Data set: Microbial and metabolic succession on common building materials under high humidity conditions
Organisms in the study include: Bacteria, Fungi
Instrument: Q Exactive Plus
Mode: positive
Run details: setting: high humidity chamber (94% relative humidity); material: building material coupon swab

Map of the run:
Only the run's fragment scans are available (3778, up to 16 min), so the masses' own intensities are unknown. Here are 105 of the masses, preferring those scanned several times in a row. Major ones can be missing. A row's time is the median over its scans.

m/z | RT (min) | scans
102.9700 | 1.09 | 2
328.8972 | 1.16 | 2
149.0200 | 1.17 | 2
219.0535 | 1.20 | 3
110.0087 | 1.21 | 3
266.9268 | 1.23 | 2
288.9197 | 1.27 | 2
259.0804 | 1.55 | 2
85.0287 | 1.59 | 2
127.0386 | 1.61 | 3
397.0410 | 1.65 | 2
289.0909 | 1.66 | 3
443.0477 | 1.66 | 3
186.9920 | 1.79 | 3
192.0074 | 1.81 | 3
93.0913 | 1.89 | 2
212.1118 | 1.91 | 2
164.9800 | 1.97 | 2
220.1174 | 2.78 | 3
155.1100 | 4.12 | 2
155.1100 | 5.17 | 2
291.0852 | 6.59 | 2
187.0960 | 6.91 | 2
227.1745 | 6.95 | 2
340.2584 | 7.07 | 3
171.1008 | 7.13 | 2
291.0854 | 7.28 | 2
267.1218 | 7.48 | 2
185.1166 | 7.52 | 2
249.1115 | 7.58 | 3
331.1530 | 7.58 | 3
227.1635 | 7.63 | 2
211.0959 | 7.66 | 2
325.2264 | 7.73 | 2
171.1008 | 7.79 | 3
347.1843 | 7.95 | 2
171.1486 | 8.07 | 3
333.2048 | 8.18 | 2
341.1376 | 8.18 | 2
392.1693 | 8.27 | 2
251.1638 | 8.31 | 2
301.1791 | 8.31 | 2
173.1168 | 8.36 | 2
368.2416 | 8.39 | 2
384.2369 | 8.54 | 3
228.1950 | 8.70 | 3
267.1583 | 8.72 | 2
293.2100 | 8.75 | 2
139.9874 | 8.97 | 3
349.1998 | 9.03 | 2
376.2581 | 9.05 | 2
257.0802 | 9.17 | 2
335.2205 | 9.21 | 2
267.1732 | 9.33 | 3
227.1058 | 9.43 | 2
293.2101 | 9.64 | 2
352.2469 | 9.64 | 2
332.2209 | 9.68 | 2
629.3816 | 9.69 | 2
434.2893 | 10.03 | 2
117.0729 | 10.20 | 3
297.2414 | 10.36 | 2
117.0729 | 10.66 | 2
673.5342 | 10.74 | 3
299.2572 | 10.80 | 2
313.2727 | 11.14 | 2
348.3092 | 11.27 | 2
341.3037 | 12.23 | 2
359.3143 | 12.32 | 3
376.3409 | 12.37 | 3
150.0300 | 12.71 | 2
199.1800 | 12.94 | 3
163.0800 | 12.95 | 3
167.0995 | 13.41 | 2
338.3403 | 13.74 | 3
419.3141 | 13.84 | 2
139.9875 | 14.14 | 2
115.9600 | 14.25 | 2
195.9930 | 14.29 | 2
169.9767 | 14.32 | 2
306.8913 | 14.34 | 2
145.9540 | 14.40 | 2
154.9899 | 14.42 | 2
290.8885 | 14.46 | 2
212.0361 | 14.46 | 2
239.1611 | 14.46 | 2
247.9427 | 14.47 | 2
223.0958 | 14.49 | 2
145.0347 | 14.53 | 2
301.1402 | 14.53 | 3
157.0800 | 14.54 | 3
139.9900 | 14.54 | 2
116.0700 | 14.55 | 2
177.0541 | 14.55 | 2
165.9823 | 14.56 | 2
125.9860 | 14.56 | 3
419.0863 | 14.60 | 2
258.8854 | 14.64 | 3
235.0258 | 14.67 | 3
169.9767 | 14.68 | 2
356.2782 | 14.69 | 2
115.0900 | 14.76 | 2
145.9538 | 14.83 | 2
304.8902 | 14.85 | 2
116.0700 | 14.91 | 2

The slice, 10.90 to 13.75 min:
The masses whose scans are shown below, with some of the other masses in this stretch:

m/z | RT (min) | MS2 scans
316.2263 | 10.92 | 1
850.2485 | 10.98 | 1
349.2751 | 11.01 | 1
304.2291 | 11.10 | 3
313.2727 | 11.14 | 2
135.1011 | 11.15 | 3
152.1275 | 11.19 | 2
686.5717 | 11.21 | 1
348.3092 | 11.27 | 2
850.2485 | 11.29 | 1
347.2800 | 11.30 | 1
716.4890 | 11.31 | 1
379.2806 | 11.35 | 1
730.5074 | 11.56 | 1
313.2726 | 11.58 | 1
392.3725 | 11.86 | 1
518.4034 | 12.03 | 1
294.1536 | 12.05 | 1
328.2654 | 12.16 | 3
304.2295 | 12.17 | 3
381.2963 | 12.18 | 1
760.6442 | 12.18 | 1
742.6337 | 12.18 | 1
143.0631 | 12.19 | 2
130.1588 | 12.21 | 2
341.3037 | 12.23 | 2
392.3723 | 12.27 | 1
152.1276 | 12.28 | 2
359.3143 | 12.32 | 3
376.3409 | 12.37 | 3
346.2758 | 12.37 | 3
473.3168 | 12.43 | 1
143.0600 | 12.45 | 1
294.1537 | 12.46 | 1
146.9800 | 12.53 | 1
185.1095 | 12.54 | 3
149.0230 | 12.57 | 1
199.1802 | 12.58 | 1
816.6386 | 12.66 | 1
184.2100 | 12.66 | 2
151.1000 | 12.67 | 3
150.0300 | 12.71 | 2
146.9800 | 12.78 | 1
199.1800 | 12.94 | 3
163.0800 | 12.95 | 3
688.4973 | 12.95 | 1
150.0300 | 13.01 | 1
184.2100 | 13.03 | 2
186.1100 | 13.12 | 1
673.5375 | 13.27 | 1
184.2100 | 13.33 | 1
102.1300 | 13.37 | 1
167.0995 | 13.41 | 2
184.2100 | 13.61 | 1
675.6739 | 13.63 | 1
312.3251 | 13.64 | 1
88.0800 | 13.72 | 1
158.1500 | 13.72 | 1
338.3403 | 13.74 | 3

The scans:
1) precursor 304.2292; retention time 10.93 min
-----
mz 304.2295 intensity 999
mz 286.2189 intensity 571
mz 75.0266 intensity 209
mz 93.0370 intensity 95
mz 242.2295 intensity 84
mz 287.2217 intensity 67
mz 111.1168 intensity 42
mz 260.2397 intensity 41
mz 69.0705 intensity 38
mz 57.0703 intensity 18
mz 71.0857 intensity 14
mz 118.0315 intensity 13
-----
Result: Losses from the precursor: H2O to 286.2189. Tentative formulas, best first: C16H34NO2S+, score 0.50. Top candidate: [M+H]+ of C16H33NO2S. If C16H34NO2S+: fragment formulas: 286.2189 C16H32NOS+, 260.2397 C15H34NS+, 111.1168 C8H15+, 93.0370 C3H9OS+, 75.0266 C3H7S+, 69.0705 C5H9+.

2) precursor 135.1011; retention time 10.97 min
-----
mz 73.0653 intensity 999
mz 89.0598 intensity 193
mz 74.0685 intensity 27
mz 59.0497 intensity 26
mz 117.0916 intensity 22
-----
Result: [M+H]+ of C6H14O3, probably 2-(2-Ethoxyethoxy)ethanol, CCOCCOCCO. Estimated probability 0.80. Class: Organooxygen compounds.
Ranked candidates for C6H14O3 [M+H]+: 2-(2-Ethoxyethoxy)ethanol, CCOCCOCCO (0.80); none of these (0.20)
Peak formulas, by exact mass: 73.0653 C4H9O+ (piece *CCOCC); 89.0598 C4H9O2+ loss of C2H6O

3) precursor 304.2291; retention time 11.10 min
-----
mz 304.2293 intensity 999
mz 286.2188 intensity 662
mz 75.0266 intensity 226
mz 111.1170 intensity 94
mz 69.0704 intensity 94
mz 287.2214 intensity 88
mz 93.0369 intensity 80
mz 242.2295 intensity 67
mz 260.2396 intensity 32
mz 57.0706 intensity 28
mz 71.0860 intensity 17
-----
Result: Losses from the precursor: H2O to 286.2188. Low-mass fragments fit 111.1170 C8H15+, 69.0704 C5H9+. Tentative formulas, best first: C16H34NO2S+, score 0.47.

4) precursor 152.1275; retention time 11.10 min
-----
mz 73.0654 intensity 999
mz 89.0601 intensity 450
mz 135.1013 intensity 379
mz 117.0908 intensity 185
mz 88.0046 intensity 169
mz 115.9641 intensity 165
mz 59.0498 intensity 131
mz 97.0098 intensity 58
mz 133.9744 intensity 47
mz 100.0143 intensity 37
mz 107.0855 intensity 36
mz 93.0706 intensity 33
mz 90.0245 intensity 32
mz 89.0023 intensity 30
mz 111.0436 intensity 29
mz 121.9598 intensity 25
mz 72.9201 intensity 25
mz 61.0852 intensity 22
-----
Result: [M+NH4]+ of C6H14O3; best candidate, uncertain: 2-(2-Ethoxyethoxy)ethanol, CCOCCOCCO. Estimated probability 0.64. Class: Organooxygen compounds.
Ranked candidates for C6H14O3 [M+NH4]+: 2-(2-Ethoxyethoxy)ethanol, CCOCCOCCO (0.64); none of these (0.36)
Peak formulas, by exact mass: 59.0498 C3H7O+; 73.0654 C4H9O+; 89.0601 C4H9O2+; 117.0908 C6H13O2+ loss of H2O + NH3; 135.1013 C6H15O3+ loss of NH3

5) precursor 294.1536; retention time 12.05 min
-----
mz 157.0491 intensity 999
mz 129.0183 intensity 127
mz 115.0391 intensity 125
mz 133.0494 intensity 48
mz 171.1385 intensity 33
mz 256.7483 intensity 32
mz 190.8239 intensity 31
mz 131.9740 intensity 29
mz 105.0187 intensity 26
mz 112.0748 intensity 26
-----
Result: [M+NH4]+ of C12H20O7, probably Triethyl citrate, CCOC(=O)CC(O)(CC(=O)OCC)C(=O)OCC. Estimated probability 0.87. Class: Carboxylic acids and derivatives.
Ranked candidates for C12H20O7 [M+NH4]+: Triethyl citrate, CCOC(=O)CC(O)(CC(=O)OCC)C(=O)OCC (0.87); none of these (0.13)
Peak formulas, by exact mass: 115.0391 C5H7O3+; 129.0183 C5H5O4+; 133.0494 C5H9O4+; 157.0491 C7H9O4+

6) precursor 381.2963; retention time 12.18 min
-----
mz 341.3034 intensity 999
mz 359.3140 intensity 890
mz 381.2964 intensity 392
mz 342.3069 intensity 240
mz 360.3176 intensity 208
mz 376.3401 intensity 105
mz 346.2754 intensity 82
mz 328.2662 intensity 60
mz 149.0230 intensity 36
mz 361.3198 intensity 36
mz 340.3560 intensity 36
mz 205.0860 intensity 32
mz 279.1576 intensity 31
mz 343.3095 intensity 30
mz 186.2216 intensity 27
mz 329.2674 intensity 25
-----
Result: The ion is C21H42NaO4+. Another ion of the same compound would help confirm this. Much of the strong signal is not assigned to this ion.

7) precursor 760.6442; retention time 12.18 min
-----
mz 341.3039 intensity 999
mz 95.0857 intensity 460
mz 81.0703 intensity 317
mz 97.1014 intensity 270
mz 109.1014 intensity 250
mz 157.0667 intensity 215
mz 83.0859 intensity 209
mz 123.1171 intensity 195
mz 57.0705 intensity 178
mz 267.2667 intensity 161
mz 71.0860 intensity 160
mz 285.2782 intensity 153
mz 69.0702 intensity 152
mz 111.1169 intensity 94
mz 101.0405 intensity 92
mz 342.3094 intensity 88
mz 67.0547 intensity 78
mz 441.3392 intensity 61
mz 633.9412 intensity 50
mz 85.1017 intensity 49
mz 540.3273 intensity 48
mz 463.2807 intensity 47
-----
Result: Low-mass fragments fit 123.1171 C9H15+, 111.1169 C8H15+, 109.1014 C8H13+, 97.1014 C7H13+, 95.0857 C7H11+, 83.0859 C6H11+, 81.0703 C6H9+, 71.0860 C5H11+, 69.0702 C5H9+, 67.0547 C5H7+, 57.0705 C4H9+.

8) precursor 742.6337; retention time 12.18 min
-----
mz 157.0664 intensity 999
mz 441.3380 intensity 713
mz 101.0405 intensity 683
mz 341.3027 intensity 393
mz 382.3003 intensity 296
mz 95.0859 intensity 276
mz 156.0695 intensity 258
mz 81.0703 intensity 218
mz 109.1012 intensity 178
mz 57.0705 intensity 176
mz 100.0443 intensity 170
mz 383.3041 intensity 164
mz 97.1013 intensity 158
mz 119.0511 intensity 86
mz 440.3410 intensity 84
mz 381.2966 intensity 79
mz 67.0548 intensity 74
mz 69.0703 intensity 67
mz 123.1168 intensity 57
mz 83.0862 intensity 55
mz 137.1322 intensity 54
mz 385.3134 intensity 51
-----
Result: Low-mass fragments fit 137.1322 C10H17+, 123.1168 C9H15+, 109.1012 C8H13+, 97.1013 C7H13+, 95.0859 C7H11+, 83.0862 C6H11+, 81.0703 C6H9+, 69.0703 C5H9+, 67.0548 C5H7+, 57.0705 C4H9+.

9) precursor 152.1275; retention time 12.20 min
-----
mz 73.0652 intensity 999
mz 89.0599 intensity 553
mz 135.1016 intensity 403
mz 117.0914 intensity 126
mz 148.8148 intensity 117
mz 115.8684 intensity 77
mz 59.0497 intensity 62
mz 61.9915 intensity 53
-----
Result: [M+NH4]+ of C6H14O3, probably 2-(2-Ethoxyethoxy)ethanol, CCOCCOCCO. Estimated probability 0.81. Class: Organooxygen compounds.
Ranked candidates for C6H14O3 [M+NH4]+: 2-(2-Ethoxyethoxy)ethanol, CCOCCOCCO (0.81); none of these (0.19)
Peak formulas, by exact mass: 59.0497 C3H7O+; 73.0652 C4H9O+ (piece *CCOCC); 89.0599 C4H9O2+; 117.0914 C6H13O2+ loss of H2O + NH3; 135.1016 C6H15O3+ loss of NH3

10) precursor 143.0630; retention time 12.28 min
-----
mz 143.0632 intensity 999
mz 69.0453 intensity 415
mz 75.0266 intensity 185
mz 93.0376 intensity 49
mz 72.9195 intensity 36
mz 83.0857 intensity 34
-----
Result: C6H11N2S+; most likely C6H10N2S as [M+H]+. No structure assigned. This scan alone may not settle the call. Estimated probability 0.84.
Peak formulas, by exact mass: 69.0453 C3H5N2+ loss of C3H6S; 75.0266 C3H7S+ loss of C3H4N2; 83.0857 C6H11+ loss of N2S; 143.0632 C6H11N2S+ precursor

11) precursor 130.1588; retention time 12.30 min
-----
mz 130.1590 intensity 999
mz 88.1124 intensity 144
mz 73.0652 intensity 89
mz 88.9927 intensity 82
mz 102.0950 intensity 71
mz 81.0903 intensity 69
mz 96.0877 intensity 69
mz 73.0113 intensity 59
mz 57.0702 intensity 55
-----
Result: The ion is C8H20N+.

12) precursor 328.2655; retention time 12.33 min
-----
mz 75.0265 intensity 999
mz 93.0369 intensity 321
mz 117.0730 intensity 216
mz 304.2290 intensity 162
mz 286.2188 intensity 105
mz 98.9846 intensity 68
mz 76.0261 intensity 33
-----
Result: Losses from the precursor: C3H6 to 286.2188. Tentative formulas, best first: C19H38NOS+, score 0.44.

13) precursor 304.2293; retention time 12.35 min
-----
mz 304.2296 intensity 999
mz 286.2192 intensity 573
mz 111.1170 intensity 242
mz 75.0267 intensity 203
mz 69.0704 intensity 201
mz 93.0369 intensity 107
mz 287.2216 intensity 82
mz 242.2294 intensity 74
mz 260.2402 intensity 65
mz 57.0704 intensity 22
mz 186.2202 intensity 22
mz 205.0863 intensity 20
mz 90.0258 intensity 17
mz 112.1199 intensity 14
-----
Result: Losses from the precursor: H2O to 286.2192, CO2 to 260.2402. Tentative formulas, best first: C16H34NO2S+, score 0.64. Top candidate: [M+H]+ of C16H33NO2S. If C16H34NO2S+: fragment formulas: 286.2192 C16H32NOS+, 260.2402 C15H34NS+, 111.1170 C8H15+, 93.0369 C3H9OS+, 75.0267 C3H7S+, 69.0704 C5H9+.

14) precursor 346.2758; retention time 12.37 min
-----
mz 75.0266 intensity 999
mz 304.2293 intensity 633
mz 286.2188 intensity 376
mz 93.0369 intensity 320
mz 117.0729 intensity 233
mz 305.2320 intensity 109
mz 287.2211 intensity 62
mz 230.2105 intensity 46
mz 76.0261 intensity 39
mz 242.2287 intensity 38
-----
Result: Losses from the precursor: C3H6 to 304.2293. Tentative formulas, best first: C19H40NO2S+, score 0.13.

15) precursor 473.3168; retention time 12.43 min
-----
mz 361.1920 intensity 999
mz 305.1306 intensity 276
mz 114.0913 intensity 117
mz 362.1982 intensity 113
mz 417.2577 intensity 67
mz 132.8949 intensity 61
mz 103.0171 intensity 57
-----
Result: C29H46O3P+; most likely C29H45O3P as [M+H]+. No structure assigned. Estimated probability 0.75. Class: Benzene and substituted derivatives.
Peak formulas, by exact mass: 305.1306 C17H22O3P+; 361.1920 C21H30O3P+

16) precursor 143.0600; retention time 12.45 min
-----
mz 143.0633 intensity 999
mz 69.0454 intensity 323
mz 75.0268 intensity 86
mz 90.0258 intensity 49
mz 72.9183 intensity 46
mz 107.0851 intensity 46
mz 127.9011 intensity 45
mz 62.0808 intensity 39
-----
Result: Low-mass fragments fit 107.0851 C8H11+, 69.0454 C3H5N2+. Tentative formulas, best first: C9H7N2+, score 0.49.

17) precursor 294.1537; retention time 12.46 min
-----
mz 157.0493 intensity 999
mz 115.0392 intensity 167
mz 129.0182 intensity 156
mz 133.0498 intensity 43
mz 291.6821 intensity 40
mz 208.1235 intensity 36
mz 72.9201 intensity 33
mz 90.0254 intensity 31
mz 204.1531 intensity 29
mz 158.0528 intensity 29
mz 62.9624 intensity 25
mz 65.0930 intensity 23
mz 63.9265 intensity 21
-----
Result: [M+NH4]+ of C12H20O7, probably Triethyl citrate, CCOC(=O)CC(O)(CC(=O)OCC)C(=O)OCC. Estimated probability 0.86. Class: Carboxylic acids and derivatives.
Ranked candidates for C12H20O7 [M+NH4]+: Triethyl citrate, CCOC(=O)CC(O)(CC(=O)OCC)C(=O)OCC (0.86); none of these (0.14)
Peak formulas, by exact mass: 115.0392 C5H7O3+; 129.0182 C5H5O4+; 133.0498 C5H9O4+; 157.0493 C7H9O4+

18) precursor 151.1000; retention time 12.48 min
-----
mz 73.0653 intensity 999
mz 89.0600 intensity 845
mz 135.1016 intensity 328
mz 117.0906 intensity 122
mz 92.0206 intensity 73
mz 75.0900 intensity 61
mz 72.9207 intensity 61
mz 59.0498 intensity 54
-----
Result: No confident match or formula.

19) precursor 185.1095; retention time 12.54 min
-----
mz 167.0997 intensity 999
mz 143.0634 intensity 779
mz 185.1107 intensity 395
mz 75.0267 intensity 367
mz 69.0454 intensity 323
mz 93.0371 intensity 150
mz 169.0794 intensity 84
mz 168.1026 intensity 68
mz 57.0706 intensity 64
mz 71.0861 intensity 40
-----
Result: Losses from the precursor: H2O to 167.0997, C3H6 to 143.0634. Low-mass fragments fit 69.0454 C3H5N2+, 57.0706 C4H9+.

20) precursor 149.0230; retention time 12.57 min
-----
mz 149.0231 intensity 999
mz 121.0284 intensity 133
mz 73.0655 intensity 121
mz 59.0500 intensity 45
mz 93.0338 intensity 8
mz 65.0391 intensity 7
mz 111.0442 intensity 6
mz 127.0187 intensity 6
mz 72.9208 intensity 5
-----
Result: The ion is C8H5O3+.

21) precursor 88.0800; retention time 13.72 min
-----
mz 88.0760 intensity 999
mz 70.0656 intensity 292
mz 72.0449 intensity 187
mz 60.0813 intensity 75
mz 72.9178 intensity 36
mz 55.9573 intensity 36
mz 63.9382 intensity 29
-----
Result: Not annotated.

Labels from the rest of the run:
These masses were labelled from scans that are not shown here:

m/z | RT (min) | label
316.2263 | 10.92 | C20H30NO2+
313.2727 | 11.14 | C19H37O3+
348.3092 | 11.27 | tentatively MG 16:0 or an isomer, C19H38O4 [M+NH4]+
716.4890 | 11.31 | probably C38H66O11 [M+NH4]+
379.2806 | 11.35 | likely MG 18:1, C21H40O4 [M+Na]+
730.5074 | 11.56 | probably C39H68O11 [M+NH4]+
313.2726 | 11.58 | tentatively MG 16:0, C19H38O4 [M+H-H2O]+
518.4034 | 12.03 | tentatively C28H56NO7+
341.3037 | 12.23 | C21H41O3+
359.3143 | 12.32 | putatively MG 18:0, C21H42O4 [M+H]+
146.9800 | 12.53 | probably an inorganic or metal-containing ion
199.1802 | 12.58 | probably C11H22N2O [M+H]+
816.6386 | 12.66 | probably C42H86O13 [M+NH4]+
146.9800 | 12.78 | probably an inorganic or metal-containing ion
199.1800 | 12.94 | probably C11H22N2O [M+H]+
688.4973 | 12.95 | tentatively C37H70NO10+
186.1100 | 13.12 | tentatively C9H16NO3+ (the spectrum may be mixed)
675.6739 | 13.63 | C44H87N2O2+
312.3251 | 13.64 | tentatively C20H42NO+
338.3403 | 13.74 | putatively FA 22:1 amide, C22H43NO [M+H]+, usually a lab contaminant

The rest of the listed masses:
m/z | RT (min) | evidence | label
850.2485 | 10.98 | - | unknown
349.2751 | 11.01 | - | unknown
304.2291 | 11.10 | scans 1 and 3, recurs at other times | unknown (perhaps background, or a peak's tail)
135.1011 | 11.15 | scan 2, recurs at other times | likely 2-(2-Ethoxyethoxy)ethanol, C6H14O3 [M+H]+, usually a lab contaminant (perhaps background, or a peak's tail)
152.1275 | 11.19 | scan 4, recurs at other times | tentatively 2-(2-Ethoxyethoxy)ethanol, C6H14O3 [M+NH4]+, usually a lab contaminant (perhaps background, or a peak's tail)
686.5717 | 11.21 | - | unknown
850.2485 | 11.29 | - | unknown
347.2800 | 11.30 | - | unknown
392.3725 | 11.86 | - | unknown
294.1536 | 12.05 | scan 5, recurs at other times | likely Triethyl citrate, C12H20O7 [M+NH4]+, usually a lab contaminant (perhaps background, or a peak's tail)
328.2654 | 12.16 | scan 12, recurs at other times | unknown (perhaps background, or a peak's tail)
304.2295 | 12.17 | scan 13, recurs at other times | unknown (perhaps background, or a peak's tail)
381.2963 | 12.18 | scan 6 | probably C21H42NaO4+ (the spectrum may be mixed)
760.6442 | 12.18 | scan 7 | unknown
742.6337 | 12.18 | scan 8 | unknown
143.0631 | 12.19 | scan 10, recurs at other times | probably C6H10N2S [M+H]+ (perhaps background, or a peak's tail)
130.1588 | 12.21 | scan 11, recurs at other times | probably C8H20N+ (perhaps background, or a peak's tail)
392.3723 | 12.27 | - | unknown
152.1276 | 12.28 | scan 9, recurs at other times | likely 2-(2-Ethoxyethoxy)ethanol, C6H14O3 [M+NH4]+, usually a lab contaminant (perhaps background, or a peak's tail)
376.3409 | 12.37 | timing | probably [M+NH4]+ of the molecule that gives 359.3143 (putatively MG 18:0)
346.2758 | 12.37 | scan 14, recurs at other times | unknown (perhaps background, or a peak's tail)
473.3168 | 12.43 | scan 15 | probably C29H45O3P [M+H]+
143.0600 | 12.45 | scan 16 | unknown
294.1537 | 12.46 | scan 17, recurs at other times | likely Triethyl citrate, C12H20O7 [M+NH4]+, usually a lab contaminant (perhaps background, or a peak's tail)
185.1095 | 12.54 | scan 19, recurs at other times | unknown (perhaps background, or a peak's tail)
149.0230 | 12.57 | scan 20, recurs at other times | probably C8H5O3+ (perhaps background, or a peak's tail)
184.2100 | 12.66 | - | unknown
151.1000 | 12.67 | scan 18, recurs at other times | unknown (perhaps background, or a peak's tail)
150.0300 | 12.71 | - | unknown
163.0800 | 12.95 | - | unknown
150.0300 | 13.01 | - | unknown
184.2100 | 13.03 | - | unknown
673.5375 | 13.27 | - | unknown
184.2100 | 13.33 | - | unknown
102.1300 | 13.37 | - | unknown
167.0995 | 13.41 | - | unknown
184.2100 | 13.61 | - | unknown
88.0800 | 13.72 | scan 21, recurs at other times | unknown (perhaps background, or a peak's tail)
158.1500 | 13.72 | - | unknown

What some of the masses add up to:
- At 12.32 min, 2 masses probably come from one molecule, putatively MG 18:0 (C21H42O4): 359.3143 [M+H]+ and 376.3409 [M+NH4]+.